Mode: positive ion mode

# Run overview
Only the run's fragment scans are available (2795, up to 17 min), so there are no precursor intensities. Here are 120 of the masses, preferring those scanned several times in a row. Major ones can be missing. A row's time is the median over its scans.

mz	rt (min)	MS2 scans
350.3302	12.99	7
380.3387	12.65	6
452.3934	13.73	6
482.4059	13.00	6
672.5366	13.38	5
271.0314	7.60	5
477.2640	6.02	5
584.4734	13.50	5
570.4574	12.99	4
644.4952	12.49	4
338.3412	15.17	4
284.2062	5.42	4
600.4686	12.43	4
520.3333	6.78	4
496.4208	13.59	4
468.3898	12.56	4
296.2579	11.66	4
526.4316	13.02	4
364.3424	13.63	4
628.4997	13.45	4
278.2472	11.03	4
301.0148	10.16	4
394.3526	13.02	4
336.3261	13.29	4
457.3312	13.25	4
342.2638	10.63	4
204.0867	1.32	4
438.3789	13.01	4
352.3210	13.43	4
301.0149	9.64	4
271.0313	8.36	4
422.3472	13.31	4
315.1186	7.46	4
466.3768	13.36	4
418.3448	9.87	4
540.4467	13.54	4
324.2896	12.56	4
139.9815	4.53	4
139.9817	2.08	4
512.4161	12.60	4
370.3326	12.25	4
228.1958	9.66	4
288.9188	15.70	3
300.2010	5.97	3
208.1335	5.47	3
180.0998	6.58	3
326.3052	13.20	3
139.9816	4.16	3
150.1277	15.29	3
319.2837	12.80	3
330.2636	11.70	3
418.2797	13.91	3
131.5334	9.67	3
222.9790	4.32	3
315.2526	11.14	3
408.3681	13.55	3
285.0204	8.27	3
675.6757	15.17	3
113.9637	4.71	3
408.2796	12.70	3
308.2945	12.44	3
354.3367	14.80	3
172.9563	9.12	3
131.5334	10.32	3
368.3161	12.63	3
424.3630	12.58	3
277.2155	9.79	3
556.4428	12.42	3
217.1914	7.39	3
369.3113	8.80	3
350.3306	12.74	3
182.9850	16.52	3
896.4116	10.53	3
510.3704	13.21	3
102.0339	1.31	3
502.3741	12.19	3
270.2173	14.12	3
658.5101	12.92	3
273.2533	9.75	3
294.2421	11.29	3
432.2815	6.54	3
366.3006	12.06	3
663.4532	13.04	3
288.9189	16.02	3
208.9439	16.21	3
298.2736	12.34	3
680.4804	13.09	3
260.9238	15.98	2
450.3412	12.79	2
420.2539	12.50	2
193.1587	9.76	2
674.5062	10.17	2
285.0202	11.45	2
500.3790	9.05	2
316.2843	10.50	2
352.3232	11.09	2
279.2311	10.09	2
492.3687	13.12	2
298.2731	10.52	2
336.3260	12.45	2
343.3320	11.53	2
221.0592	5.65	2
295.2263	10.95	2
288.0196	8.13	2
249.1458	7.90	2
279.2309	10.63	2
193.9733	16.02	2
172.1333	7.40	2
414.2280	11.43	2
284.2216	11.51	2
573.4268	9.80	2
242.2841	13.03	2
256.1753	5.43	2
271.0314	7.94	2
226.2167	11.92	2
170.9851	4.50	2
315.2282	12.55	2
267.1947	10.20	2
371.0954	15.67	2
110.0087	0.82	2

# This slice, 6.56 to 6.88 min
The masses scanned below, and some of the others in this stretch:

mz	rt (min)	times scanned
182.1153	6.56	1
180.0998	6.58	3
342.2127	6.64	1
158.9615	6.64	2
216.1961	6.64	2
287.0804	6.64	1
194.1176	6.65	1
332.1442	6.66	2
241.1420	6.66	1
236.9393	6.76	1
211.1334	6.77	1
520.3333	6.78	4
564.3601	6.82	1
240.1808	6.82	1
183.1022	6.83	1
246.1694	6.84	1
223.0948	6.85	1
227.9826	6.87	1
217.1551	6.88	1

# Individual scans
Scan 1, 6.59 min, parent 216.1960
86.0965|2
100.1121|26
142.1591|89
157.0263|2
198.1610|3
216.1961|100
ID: Ion C12H26NO2+, likely [M+H]+ of C12H25NO2; structure open. Confidence 0.99. Likely class: Carboxylic acids and derivatives.
Fragment ions:
100.1121 C6H14N+
142.1591 C9H20N+
216.1961 precursor
Possible structures for C12H25NO2 [M+H]+ (probability):
3-(dibutylamino)-2-methylpropanoic acid, CCCCN(CCCC)CC(C)C(=O)O, p=0.10
methyl 3-(dibutylamino)propanoate, CCCCN(CCCC)CCC(=O)OC, p=0.05
none of these, p=0.85

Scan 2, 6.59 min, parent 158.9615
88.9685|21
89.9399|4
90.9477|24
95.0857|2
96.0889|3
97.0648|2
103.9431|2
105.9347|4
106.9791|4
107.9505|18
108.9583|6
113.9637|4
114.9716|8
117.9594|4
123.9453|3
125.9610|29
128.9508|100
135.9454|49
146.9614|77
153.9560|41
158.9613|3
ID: Likely salt cluster ion. Confidence 0.80.

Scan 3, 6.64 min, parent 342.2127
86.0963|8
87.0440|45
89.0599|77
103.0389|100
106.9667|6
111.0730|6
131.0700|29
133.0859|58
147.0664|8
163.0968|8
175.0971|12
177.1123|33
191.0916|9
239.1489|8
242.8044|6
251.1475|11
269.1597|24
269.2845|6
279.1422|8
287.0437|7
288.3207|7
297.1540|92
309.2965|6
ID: Tentatively CCOC(=O)COCCOCCOCCOCCOCCO or a related isomer (C14H28O8, [M+NH4]+). Confidence 0.51.
Fragment ions:
87.0440 C4H7O2+
89.0599 C4H9O2+
103.0389 C4H7O3+
131.0700 C6H11O3+
133.0859 C6H13O3+
163.0968 C7H15O4+
175.0971 C8H15O4+
177.1123 C8H17O4+
239.1489 C10H23O6+
269.1597 C11H25O7+
297.1540 C12H25O8+
Possible structures for C14H28O8 [M+NH4]+ (probability):
CCOC(=O)COCCOCCOCCOCCOCCO, p=0.42
none of these, p=0.58

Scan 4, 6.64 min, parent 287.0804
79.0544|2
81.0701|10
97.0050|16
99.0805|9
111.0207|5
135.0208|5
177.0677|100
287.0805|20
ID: Likely CCC1(COP(C)(=O)OC)COP(C)(=O)OC1 (C9H20O6P2, [M+H]+). Confidence 0.78. Likely class: Organooxygen compounds.
Fragment ions:
81.0701 C6H9+
97.0050 CH6O3P+
99.0805 C6H11O+
111.0207 C2H8O3P+
135.0208 C4H8O3P+
177.0677 C7H14O3P+ from *CC1(CC)COP(C)(=O)OC1
287.0805 precursor
Possible structures for C9H20O6P2 [M+H]+ (probability):
CCC1(COP(C)(=O)OC)COP(C)(=O)OC1, p=0.78
none of these, p=0.22

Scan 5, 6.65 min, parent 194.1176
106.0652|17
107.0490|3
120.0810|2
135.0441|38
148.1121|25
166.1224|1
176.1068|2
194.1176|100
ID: Ion C11H16NO2+, likely [M+H]+ of C11H15NO2; structure open. Confidence 0.95.
Fragment ions:
106.0652 C7H8N+
107.0490 C7H7O+
120.0810 C8H10N+
135.0441 C8H7O2+
148.1121 C10H14N+
176.1068 C11H14NO+
194.1176 precursor
Possible structures for C11H15NO2 [M+H]+ (probability):
2-phenyl-2-(propylamino)acetic acid, CCCNC(C(=O)O)c1ccccc1, p=0.49
none of these, p=0.51

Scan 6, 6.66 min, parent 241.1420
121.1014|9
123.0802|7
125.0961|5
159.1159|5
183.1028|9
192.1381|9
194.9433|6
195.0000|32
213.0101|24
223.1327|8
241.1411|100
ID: Mass differences fit H2O to 223.1327. Low-mass fragments fit 125.0961 C8H13O+, 121.1014 C9H13+.

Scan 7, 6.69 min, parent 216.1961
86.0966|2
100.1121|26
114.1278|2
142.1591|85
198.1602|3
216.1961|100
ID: Ion C12H26NO2+, likely [M+H]+ of C12H25NO2; structure open. Confidence 0.99. Likely class: Carboxylic acids and derivatives.
Fragment ions:
100.1121 C6H14N+
142.1591 C9H20N+
216.1961 precursor
Possible structures for C12H25NO2 [M+H]+ (probability):
3-(dibutylamino)-2-methylpropanoic acid, CCCCN(CCCC)CC(C)C(=O)O, p=0.10
methyl 3-(dibutylamino)propanoate, CCCCN(CCCC)CCC(=O)OC, p=0.05
none of these, p=0.85

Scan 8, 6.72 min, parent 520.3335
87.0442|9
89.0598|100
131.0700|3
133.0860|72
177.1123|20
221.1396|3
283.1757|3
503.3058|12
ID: Level 2: undecaethylene glycol | C22H46O12 | [M+NH4]+ | OCCOCCOCCOCCOCCOCCOCCOCCOCCOCCOCCO. (Organic oxygen compounds / Organooxygen compounds).
Fragment ions:
87.0442 C4H7O2+
89.0598 C4H9O2+ from *CCOCCO
131.0700 C6H11O3+
133.0860 C6H13O3+ from *CCOCCOCCO
177.1123 C8H17O4+ from *CCOCCOCCOCCO
221.1396 C10H21O5+ from *CCOCCOCCOCCOCCO
503.3058 C22H47O12+

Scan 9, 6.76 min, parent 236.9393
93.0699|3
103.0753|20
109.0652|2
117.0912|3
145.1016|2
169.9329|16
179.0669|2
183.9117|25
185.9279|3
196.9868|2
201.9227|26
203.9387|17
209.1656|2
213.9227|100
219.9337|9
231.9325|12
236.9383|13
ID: Likely inorganic or metal-containing ion. Confidence 0.80.

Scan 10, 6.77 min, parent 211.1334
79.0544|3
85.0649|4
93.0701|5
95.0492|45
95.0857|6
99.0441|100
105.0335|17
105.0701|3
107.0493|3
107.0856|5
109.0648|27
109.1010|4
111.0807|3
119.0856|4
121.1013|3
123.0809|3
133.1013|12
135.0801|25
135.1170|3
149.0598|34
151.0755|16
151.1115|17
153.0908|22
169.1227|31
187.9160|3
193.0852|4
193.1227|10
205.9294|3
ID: Composition C12H19O3+; not identified further. Confidence 1.00.
Fragment ions:
93.0701 C7H9+
95.0492 C6H7O+
95.0857 C7H11+
99.0441 C5H7O2+
105.0335 C7H5O+
107.0856 C8H11+
109.0648 C7H9O+
109.1010 C8H13+
119.0856 C9H11+
133.1013 C10H13+
135.0801 C9H11O+
149.0598 C9H9O2+
151.0755 C9H11O2+
151.1115 C10H15O+
153.0908 C9H13O2+
169.1227 C10H17O2+
193.1227 C12H17O2+

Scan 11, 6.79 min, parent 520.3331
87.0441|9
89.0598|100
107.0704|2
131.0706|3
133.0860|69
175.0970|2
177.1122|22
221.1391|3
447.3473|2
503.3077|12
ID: [M+NH4]+, C22H46O12, OCCOCCOCCOCCOCCOCCOCCOCCOCCOCCOCCO, undecaethylene glycol [level 2]. (Organic oxygen compounds > Organooxygen compounds).
Fragment ions:
87.0441 C4H7O2+
89.0598 C4H9O2+ from *CCOCCO
131.0706 C6H11O3+
133.0860 C6H13O3+ from *CCOCCOCCO
175.0970 C8H15O4+
177.1122 C8H17O4+ from *CCOCCOCCOCCO
221.1391 C10H21O5+ from *CCOCCOCCOCCOCCO
503.3077 C22H47O12+

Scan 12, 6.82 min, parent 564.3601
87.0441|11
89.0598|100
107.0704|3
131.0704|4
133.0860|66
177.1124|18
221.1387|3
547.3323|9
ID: Neutral formula C24H50O13 ([M+NH4]+); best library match dodecaethylene glycol, SMILES O(CCOCCOCCOCCOCCO)CCOCCOCCOCCOCCOCCOCCO. (Organic oxygen compounds > Organooxygen compounds).
Fragment ions:
87.0441 C4H7O2+
89.0598 C4H9O2+ from *CCOCCO
131.0704 C6H11O3+
133.0860 C6H13O3+ from *CCOCCOCCO
177.1124 C8H17O4+ from *CCOCCOCCOCCO
221.1387 C10H21O5+ from *CCOCCOCCOCCOCCO
547.3323 C24H51O13+

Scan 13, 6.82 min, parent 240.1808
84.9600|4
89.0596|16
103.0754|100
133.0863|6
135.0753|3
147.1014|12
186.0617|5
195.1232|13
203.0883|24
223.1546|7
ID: Best structure, with high confidence: Tetraglyme, COCCOCCOCCOCCOC (C10H22O5, [M+NH4]+). Confidence 0.93. Likely class: Organooxygen compounds.
Fragment ions:
89.0596 C4H9O2+ from *COCCOC
103.0754 C5H11O2+ from *CCOCCOC
147.1014 C7H15O3+ from *CCOCCOCCOC
195.1232 C8H19O5+
223.1546 C10H23O5+
Possible structures for C10H22O5 [M+NH4]+ (probability):
Tetraglyme, COCCOCCOCCOCCOC, p=0.93
none of these, p=0.07

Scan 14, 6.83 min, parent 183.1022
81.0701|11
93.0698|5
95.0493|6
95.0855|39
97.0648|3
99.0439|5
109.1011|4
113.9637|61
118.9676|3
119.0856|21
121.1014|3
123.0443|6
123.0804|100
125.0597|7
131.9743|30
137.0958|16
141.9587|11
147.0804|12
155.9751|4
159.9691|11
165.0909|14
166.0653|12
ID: Composition C10H15O3+; not identified further. Confidence 0.99.
Fragment ions:
81.0701 C6H9+
93.0698 C7H9+
95.0493 C6H7O+
95.0855 C7H11+
99.0439 C5H7O2+
119.0856 C9H11+
123.0443 C7H7O2+
123.0804 C8H11O+
125.0597 C7H9O2+
137.0958 C9H13O+
147.0804 C10H11O+
165.0909 C10H13O2+

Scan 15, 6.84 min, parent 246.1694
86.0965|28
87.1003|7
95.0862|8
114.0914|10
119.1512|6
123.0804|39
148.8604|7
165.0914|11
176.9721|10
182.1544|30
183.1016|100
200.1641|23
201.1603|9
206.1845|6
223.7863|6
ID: Composition C12H24NO4+; not identified further. Confidence 0.96.
Fragment ions:
86.0965 C5H12N+
95.0862 C7H11+
114.0914 C6H12NO+
123.0804 C8H11O+
165.0914 C10H13O2+
182.1544 C11H20NO+
183.1016 C10H15O3+
200.1641 C11H22NO2+

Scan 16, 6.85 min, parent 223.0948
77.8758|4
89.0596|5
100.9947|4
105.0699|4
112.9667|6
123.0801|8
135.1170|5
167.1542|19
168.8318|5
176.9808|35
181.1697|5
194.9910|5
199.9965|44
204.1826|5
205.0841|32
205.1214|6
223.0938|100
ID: Composition C10H16NaO4+; not identified further. A better scan would help confirm this.

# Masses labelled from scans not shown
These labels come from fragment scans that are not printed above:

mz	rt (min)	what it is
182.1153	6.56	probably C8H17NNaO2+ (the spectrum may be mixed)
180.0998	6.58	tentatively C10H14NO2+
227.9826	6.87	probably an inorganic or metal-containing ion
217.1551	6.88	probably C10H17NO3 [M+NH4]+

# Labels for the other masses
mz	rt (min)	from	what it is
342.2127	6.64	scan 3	tentatively CCOC(=O)COCCOCCOCCOCCOCCO or an isomer, C14H28O8 [M+NH4]+, usually a lab contaminant
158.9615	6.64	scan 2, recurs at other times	probably a salt cluster ion (perhaps background, or a peak's tail)
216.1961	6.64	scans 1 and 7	probably C12H25NO2 [M+H]+
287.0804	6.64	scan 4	likely CCC1(COP(C)(=O)OC)COP(C)(=O)OC1, C9H20O6P2 [M+H]+, usually a lab contaminant
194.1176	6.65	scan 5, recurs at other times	probably C11H15NO2 [M+H]+ (perhaps background, or a peak's tail)
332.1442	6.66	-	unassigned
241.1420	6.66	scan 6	unassigned
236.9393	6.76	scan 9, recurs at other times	probably an inorganic or metal-containing ion (perhaps background, or a peak's tail)
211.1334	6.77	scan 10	C12H19O3+
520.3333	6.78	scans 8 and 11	putatively undecaethylene glycol, C22H46O12 [M+NH4]+, usually a lab contaminant
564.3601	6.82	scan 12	putatively dodecaethylene glycol, C24H50O13 [M+NH4]+, usually a lab contaminant
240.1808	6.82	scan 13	Tetraglyme, C10H22O5 [M+NH4]+, usually a lab contaminant
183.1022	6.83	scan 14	C10H15O3+
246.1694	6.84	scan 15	C12H24NO4+
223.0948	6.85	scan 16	probably C10H16NaO4+